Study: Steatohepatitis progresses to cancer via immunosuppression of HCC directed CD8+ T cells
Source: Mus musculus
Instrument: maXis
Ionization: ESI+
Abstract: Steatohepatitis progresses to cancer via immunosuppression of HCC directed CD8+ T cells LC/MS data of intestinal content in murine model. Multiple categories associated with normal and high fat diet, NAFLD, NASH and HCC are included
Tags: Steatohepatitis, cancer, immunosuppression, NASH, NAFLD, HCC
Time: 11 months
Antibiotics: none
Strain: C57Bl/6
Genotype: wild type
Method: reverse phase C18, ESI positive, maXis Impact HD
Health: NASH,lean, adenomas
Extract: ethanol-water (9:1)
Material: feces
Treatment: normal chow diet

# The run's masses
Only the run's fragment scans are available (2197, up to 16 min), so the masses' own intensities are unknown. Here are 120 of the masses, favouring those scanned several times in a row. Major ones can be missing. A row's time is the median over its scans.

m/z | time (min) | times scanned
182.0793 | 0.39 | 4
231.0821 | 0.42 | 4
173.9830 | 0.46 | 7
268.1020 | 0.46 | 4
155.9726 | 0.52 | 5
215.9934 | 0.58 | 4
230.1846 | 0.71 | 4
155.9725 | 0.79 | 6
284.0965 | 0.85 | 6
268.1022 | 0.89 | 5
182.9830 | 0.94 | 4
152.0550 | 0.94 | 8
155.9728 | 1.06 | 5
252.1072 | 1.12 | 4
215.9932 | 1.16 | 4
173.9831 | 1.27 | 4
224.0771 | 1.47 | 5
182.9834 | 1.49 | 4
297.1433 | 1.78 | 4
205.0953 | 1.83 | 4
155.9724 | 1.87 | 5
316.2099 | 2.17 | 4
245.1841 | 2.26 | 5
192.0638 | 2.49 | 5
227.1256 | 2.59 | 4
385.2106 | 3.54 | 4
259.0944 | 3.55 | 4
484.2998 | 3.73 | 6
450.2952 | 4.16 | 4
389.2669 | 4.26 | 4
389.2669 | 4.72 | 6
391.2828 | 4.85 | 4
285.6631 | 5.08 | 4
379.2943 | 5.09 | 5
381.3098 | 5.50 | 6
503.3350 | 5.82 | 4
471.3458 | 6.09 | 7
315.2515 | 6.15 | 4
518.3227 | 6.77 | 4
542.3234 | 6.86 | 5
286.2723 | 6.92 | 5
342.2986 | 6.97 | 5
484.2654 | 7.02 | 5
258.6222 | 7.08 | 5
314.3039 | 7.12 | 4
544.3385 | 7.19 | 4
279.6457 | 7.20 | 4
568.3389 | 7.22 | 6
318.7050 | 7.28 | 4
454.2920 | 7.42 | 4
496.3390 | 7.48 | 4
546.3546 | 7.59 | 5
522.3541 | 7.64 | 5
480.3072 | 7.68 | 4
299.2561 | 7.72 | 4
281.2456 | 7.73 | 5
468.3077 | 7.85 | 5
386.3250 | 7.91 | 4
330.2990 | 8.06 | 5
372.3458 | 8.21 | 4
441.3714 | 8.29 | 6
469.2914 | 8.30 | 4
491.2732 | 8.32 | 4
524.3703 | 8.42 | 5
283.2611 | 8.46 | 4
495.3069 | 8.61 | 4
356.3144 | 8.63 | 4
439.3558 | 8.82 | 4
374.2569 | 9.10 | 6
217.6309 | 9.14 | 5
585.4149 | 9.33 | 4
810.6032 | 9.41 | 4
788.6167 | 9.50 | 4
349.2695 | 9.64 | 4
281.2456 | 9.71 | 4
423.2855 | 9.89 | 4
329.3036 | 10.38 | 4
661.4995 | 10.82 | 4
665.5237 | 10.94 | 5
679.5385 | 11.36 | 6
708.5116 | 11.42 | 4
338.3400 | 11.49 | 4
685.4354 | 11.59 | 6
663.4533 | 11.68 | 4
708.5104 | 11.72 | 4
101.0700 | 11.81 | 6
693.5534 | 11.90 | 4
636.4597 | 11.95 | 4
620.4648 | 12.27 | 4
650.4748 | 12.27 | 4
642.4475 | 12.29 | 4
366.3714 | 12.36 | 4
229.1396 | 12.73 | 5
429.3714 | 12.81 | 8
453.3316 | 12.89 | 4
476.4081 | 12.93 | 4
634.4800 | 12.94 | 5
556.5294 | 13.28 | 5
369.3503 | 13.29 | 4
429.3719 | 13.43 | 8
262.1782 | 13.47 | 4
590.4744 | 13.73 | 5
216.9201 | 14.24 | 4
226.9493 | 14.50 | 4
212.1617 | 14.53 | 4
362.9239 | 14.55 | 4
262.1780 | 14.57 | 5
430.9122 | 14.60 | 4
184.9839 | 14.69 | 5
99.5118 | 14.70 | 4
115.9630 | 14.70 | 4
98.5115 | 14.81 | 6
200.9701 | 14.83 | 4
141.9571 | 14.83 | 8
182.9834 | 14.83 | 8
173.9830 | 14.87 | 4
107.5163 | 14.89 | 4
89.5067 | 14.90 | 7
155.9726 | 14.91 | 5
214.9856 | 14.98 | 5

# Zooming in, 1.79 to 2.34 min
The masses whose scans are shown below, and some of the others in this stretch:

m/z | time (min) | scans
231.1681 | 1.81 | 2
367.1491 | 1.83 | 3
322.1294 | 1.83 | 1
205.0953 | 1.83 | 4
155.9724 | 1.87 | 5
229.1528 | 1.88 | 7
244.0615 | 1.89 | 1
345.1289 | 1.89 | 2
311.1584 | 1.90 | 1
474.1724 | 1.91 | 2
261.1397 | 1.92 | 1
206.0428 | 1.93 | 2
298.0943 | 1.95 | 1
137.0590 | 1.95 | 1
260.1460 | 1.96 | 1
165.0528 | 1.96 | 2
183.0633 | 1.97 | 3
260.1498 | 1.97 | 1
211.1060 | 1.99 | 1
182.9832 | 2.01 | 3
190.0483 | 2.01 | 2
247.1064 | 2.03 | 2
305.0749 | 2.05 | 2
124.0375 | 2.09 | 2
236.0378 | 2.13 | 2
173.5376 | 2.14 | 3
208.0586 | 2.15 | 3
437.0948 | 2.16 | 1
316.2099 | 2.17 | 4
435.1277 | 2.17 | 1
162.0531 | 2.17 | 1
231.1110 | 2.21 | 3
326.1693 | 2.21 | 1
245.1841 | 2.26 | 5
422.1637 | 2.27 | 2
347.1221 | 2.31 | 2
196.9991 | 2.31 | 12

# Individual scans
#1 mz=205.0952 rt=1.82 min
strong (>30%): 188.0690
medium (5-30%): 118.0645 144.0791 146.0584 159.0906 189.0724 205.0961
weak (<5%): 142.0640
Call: C11H12N2O2, seen as [M+H]+. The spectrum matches Tryptophan, NC(Cc1c[nH]c2ccccc12)C(=O)O (MSI level 2). The isomer O=C(O)CNCc1c[nH]c2ccccc12 fits about as well. Belongs to Indoles and derivatives.
Assigned peaks:
118.0645: C8H8N+ (C3H5NO2 lost)
144.0791: C10H10N+ (CH3NO2 lost)
146.0584: C9H8NO+ (C2H5NO lost)
159.0906: C10H11N2+ (CH2O2 lost)
188.0690: C11H10NO2+ (NH3 lost)
205.0961: C11H13N2O2+ precursor

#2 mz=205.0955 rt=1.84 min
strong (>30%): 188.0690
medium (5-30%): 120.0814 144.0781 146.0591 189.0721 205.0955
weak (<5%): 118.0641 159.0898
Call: [M+H]+, C11H12N2O2, c12ccccc1[nH]cc2CC(N)C(=O)O, Tryptophan [level 2] Could also be O=C(O)CNCc1c[nH]c2ccccc12. Compound class: Organoheterocyclic compounds / Indoles and derivatives.
Assigned peaks:
118.0641: C8H8N+ (C3H5NO2 lost)
146.0591: C9H8NO+ (C2H5NO lost)
159.0898: C10H11N2+ (CH2O2 lost)
188.0690: C11H10NO2+ (NH3 lost)
205.0955: C11H13N2O2+ precursor

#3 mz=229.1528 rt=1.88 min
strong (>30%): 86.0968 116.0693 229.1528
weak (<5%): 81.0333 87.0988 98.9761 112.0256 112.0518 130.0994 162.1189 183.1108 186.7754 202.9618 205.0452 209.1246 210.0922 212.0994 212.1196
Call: The ion is C11H21N2O3+. Likely class: Carboxylic acids and derivatives. Possibly formed in the source.
Assigned peaks:
81.0333: C5H5O+ (C6H16N2O2 lost)
86.0968: C5H12N+ (C6H9NO3 lost)
116.0693: C5H10NO2+ (C6H11NO lost)
183.1108: C9H15N2O2+ (C2H6O lost)
229.1528: C11H21N2O3+ precursor

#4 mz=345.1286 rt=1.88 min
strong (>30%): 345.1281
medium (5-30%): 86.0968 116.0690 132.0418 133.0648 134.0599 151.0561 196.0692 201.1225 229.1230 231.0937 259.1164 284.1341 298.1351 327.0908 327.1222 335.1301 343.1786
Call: Tentative composition C14H21N2O8+. This spectrum alone may not be enough to confirm it.

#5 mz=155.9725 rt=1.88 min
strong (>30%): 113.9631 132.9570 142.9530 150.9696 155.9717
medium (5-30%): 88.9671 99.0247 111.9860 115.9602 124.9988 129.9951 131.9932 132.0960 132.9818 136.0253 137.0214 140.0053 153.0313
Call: Reads as inorganic or metal-containing ion. A better scan would help confirm this.

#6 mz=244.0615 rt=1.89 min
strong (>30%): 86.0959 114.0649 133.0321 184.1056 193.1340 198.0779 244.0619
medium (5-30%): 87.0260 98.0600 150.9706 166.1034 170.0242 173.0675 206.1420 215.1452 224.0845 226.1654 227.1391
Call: Small ions: 86.0959 C5H12N+. Commonly read as 86.0959 (leucine or isoleucine immonium), though other structures fit.

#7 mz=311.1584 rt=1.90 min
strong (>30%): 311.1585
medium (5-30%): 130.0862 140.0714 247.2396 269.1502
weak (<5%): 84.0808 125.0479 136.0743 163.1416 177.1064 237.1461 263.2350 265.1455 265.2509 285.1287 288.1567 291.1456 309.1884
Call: Tentative composition C15H23N2O5+. A better scan would help confirm this.

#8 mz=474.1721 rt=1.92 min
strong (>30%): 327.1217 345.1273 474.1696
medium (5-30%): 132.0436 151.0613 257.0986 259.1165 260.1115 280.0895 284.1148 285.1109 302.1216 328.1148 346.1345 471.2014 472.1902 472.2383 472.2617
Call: Tentatively Folinic acid, Nc1nc(=O)c2c([nH]1)NCC(CNc1ccc(C(=O)NC(CCC(=O)O)C(=O)O)cc1)N2C=O (C20H23N7O7, [M+H]+). Likely class: Carboxylic acids and derivatives.
Assigned peaks:
132.0436: C8H6NO+
328.1148: C14H14N7O3+ (C6H10O4 lost)
346.1345: C12H20N5O7+ (C8H4N2 lost)
474.1696: C20H24N7O7+ precursor
Chance of each structure for C20H23N7O7 [M+H]+:
Folinic acid, Nc1nc(=O)c2c([nH]1)NCC(CNc1ccc(C(=O)NC(CCC(=O)O)C(=O)O)cc1)N2C=O: 0.69
CN1C(=O)c2nc(N)nc(=O)n2CC1CNc1ccc(C(=O)NC(CCC(=O)O)C(=O)O)cc1: 0.05
10-Formyltetrahydrofolate, Nc1nc2c(c(=O)[nH]1)NC(CN(C=O)c1ccc(C(=O)NC(CCC(=O)O)C(=O)O)cc1)CN2: 0.03
none of these: 0.23

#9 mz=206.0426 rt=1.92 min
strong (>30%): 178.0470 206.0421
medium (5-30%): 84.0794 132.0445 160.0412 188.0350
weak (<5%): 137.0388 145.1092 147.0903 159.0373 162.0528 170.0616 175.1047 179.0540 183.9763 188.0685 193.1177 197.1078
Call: Precursor loses CO to 178.0470.

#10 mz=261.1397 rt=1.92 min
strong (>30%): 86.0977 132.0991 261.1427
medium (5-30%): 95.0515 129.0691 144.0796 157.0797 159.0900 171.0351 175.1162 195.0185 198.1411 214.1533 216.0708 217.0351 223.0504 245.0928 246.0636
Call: Precursor loses C5H7NO3 to 132.0991. Small ions: 86.0977 C5H12N+. Commonly read as 86.0977 (leucine or isoleucine immonium), though other structures fit.

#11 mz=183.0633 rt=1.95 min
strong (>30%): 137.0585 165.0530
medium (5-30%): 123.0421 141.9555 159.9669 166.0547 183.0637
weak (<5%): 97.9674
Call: Tentatively 3,5-Dihydroxyphenylpropionoic acid, O=C(O)CCc1cc(O)cc(O)c1 (C9H10O4, [M+H]+). A better scan would help confirm this.
Assigned peaks:
137.0585: C8H9O2+ (CH2O2 lost)
165.0530: C9H9O3+ (H2O lost)
183.0637: C9H11O4+ precursor
Chance of each structure for C9H10O4 [M+H]+:
3,5-Dihydroxyphenylpropionoic acid, O=C(O)CCc1cc(O)cc(O)c1: 0.60
none of these: 0.40

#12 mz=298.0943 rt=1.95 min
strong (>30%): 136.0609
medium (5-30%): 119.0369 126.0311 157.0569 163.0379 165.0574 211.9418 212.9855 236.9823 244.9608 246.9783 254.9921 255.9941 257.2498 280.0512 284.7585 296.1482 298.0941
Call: Tentatively 5'-methylthioadenosine, CSCC1OC(n2cnc3c(N)ncnc32)C(O)C1O (C11H15N5O3S, [M+H]+). A better scan would help confirm this.
Assigned peaks:
136.0609: C5H6N5+ (C6H10O3S lost)
165.0574: C6H13O3S+ (C5H3N5 lost)
298.0941: C11H16N5O3S+ precursor
Chance of each structure for C11H15N5O3S [M+H]+:
5'-methylthioadenosine, CSCC1OC(n2cnc3c(N)ncnc32)C(O)C1O: 0.64
none of these: 0.36

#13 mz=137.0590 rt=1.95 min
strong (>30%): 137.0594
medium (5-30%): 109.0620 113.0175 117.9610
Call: The ion is C8H9O2+. Possibly formed in the source.

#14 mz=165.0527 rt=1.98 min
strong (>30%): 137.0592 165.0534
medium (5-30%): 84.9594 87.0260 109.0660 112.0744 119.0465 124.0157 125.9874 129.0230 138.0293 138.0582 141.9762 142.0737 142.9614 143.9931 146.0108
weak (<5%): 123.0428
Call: Comes out with scan 11, and the two masses fit one molecule, C9H10O4, as [M+H]+ there and [M+H-H2O]+ here. So this ion is probably C9H9O3+.
Assigned peaks:
109.0660: C7H9O+ (C2O2 lost)
123.0428: C7H7O2+ (C2H2O lost)
137.0592: C8H9O2+ (CO lost)
165.0534: C9H9O3+ precursor

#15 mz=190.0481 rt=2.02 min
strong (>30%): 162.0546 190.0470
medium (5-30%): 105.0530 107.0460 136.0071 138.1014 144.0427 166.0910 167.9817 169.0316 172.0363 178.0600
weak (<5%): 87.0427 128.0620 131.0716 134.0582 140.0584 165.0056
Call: Precursor loses H2O to 172.0363, CO to 162.0546, CH2O2 to 144.0427. Formula candidates: C10H8NO3+, score 0.68. The first would be C10H7NO3 as [M+H]+. Under C10H8NO3+: fragment formulas: 162.0546 C9H8NO2+, 144.0427 C9H6NO+, 134.0582 C8H8NO+.

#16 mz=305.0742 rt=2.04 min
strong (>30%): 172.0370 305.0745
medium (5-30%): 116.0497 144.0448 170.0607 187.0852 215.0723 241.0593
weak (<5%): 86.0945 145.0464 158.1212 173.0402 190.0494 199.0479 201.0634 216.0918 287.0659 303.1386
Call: Tentative composition C14H13N2O6+. This spectrum alone may not be enough to confirm it.
Assigned peaks:
116.0497: C8H6N+ (C6H7NO6 lost)
144.0448: C9H6NO+ (C5H7NO5 lost)
170.0607: C11H8NO+ (C3H5NO5 lost)
187.0852: C11H11N2O+ (C3H2O5 lost)
190.0494: C10H8NO3+ (C4H5NO3 lost)
215.0723: C13H11O3+ (CH2N2O3 lost)
241.0593: C13H9N2O3+ (CH2O2 + H2O lost)
287.0659: C14H11N2O5+ (H2O lost)
305.0745: C14H13N2O6+ precursor

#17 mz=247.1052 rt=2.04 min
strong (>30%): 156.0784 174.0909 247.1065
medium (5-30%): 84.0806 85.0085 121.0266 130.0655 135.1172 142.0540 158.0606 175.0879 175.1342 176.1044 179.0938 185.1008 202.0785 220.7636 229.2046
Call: Tentative composition C13H15N2O3+. A better scan would help confirm this.
Assigned peaks:
84.0806: C5H10N+ (C8H5NO3 lost)
121.0266: C7H5O2+ (C6H10N2O lost)
130.0655: C9H8N+ (C4H7NO3 lost)
135.1172: C10H15+ (C3N2O3 lost)
158.0606: C10H8NO+ (C3H7NO2 lost)
174.0909: C11H12NO+ (C2H3NO2 lost)
175.0879: C10H11N2O+ (C3H4O2 lost)
247.1065: C13H15N2O3+ precursor
Chance of each structure for C13H14N2O3 [M+H]+:
NC1CCc2cccc3c2N(C1=O)C(C(=O)O)C3: 0.11
Hyrtioreticulin C, CC1NC(C(=O)O)Cc2c[nH]c3ccc(O)c1c23: 0.03
none of these: 0.86

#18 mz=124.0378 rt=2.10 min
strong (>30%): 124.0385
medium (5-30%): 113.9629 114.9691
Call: Tentative composition C6H6NO2+. A better scan would help confirm this.

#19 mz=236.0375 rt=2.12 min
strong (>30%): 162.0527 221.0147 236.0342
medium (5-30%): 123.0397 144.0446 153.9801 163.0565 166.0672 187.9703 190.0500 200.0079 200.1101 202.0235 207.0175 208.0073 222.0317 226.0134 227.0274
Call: Precursor loses C2H4 to 208.0073.

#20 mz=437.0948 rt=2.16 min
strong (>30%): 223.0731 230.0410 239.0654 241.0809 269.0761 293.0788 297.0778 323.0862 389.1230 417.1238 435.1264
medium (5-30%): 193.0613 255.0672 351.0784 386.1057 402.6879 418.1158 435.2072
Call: Tentative composition C20H18N2NaO8+. A better scan would help confirm this.
Assigned peaks:
230.0410: C10H9NNaO4+
297.0778: C17H13O5+ (C3H5N2NaO3 lost)

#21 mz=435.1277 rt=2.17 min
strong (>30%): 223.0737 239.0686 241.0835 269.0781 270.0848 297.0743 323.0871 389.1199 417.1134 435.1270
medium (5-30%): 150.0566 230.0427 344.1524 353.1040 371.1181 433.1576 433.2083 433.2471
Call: Tentative composition C21H23O10+.
Assigned peaks:
223.0737: C15H11O2+
239.0686: C15H11O3+ (C6H12O7 lost)
241.0835: C15H13O3+ (C6H10O7 lost)
269.0781: C16H13O4+ (C5H10O6 lost)
297.0743: C17H13O5+ (C4H10O5 lost)
353.1040: C20H17O6+
389.1199: C20H21O8+ (CH2O2 lost)
417.1134: C21H21O9+ (H2O lost)
435.1270: C21H23O10+ precursor

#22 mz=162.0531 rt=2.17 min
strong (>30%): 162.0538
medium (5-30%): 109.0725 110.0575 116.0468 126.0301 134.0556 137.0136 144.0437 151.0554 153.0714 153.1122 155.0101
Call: Tentative composition C9H8NO2+. A better scan would help confirm this.

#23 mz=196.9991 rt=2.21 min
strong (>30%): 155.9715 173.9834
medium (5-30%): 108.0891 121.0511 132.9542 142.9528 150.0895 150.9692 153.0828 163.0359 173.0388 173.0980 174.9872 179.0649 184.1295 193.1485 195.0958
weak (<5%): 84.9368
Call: Reads as inorganic or metal-containing ion.

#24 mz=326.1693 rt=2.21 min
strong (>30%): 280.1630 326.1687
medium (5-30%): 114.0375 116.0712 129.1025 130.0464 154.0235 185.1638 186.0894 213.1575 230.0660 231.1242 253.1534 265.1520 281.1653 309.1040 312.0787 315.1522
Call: Tentative composition C15H24N3O5+. A better scan would help confirm this.
Assigned peaks:
116.0712: C5H10NO2+
129.1025: C6H13N2O+ (C9H11NO4 lost)
154.0235: C5H4N3O3+ (C10H20O2 lost)
185.1638: C10H21N2O+ (C5H3NO4 lost)
186.0894: C12H12NO+
213.1575: C11H21N2O2+ (C4H3NO3 lost)
231.1242: C11H19O5+ (C4H5N3 lost)
253.1534: C13H21N2O3+ (C2H3NO2 lost)
265.1520: C14H21N2O3+ (CH3NO2 lost)
280.1630: C14H22N3O3+ (CH2O2 lost)
326.1687: C15H24N3O5+ precursor

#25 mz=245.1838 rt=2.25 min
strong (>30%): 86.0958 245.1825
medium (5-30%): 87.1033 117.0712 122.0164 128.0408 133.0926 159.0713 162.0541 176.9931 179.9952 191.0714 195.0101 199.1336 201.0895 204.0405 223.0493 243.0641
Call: Small ions: 86.0958 C5H12N+. Commonly read as 86.0958 (leucine or isoleucine immonium), though other structures fit. Formula candidates: C12H25N2O3+, score 0.18.

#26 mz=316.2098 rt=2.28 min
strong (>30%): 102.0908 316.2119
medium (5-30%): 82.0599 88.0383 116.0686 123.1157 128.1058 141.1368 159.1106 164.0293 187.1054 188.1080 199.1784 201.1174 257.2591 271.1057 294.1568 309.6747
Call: The ion is C16H30NO5+. A better scan would help confirm this.

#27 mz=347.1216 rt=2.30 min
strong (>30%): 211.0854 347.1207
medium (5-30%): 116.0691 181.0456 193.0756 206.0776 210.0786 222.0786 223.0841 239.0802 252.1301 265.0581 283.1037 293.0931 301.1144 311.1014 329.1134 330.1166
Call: Tentative composition C17H19N2O6+. A better scan would help confirm this.
Assigned peaks:
116.0691: C5H10NO2+
181.0456: C4H9N2O6+ (C13H10 lost)
193.0756: C13H9N2+ (C4H10O6 lost)
211.0854: C13H11N2O+ (C4H8O5 lost)
239.0802: C14H11N2O2+ (C3H8O4 lost)
293.0931: C17H13N2O3+ (3 H2O lost)
311.1014: C17H15N2O4+ (2 H2O lost)
329.1134: C17H17N2O5+ (H2O lost)
347.1207: C17H19N2O6+ precursor
Chance of each structure for C17H18N2O6 [M+H]+:
Nifedipine, COC(=O)C1=C(C)NC(C)=C(C(=O)OC)C1c1ccccc1[N+](=O)[O-]: 0.17
none of these: 0.83

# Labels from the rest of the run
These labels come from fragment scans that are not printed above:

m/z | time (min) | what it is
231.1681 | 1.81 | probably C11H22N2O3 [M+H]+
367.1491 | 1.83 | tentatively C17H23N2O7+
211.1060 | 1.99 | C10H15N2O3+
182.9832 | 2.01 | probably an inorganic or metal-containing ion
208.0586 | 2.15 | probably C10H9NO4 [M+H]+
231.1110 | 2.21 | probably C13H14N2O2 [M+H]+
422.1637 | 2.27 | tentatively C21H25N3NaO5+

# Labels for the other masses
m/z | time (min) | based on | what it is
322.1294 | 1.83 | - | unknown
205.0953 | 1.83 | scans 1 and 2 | putatively Tryptophan or an isomer, C11H12N2O2 [M+H]+
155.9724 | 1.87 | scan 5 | probably an inorganic or metal-containing ion
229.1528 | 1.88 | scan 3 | C11H21N2O3+
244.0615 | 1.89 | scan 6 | unknown
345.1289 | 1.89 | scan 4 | tentatively C14H21N2O8+
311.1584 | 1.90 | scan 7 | tentatively C15H23N2O5+
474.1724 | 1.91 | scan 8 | tentatively Folinic acid, C20H23N7O7 [M+H]+
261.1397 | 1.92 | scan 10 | unknown
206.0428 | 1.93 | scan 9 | unknown
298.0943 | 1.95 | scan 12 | tentatively 5'-methylthioadenosine, C11H15N5O3S [M+H]+
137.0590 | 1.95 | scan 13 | probably C8H9O2+
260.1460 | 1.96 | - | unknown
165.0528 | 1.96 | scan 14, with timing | probably [M+H-H2O]+ of the molecule that gives 183.0633 (tentatively 3,5-Dihydroxyphenylpropionoic acid)
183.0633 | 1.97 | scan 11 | tentatively 3,5-Dihydroxyphenylpropionoic acid, C9H10O4 [M+H]+
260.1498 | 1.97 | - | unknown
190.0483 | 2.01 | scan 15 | unknown
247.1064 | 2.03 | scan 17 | tentatively C13H15N2O3+
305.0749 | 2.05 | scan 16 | tentatively C14H13N2O6+
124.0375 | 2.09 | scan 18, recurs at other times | tentatively C6H6NO2+ (perhaps background, or a peak's tail)
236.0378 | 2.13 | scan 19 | unknown
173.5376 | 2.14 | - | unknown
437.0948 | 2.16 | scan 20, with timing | probably [2M+Na]+ of the molecule that gives 208.0586 (C10H9NO4)
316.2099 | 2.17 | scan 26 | probably C16H30NO5+
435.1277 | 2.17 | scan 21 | tentatively C21H23O10+
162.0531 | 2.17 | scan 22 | tentatively C9H8NO2+
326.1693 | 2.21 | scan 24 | tentatively C15H24N3O5+
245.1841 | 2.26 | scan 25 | unknown
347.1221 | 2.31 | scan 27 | tentatively C17H19N2O6+
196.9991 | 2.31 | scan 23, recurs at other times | probably an inorganic or metal-containing ion (perhaps background, or a peak's tail)

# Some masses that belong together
- At 1.97 min, 2 masses probably come from one molecule, tentatively 3,5-Dihydroxyphenylpropionoic acid (C9H10O4): 183.0633 [M+H]+ and 165.0528 [M+H-H2O]+.
- At 2.15 min, 2 masses probably come from one molecule, C10H9NO4: 208.0586 [M+H]+ and 437.0948 [2M+Na]+.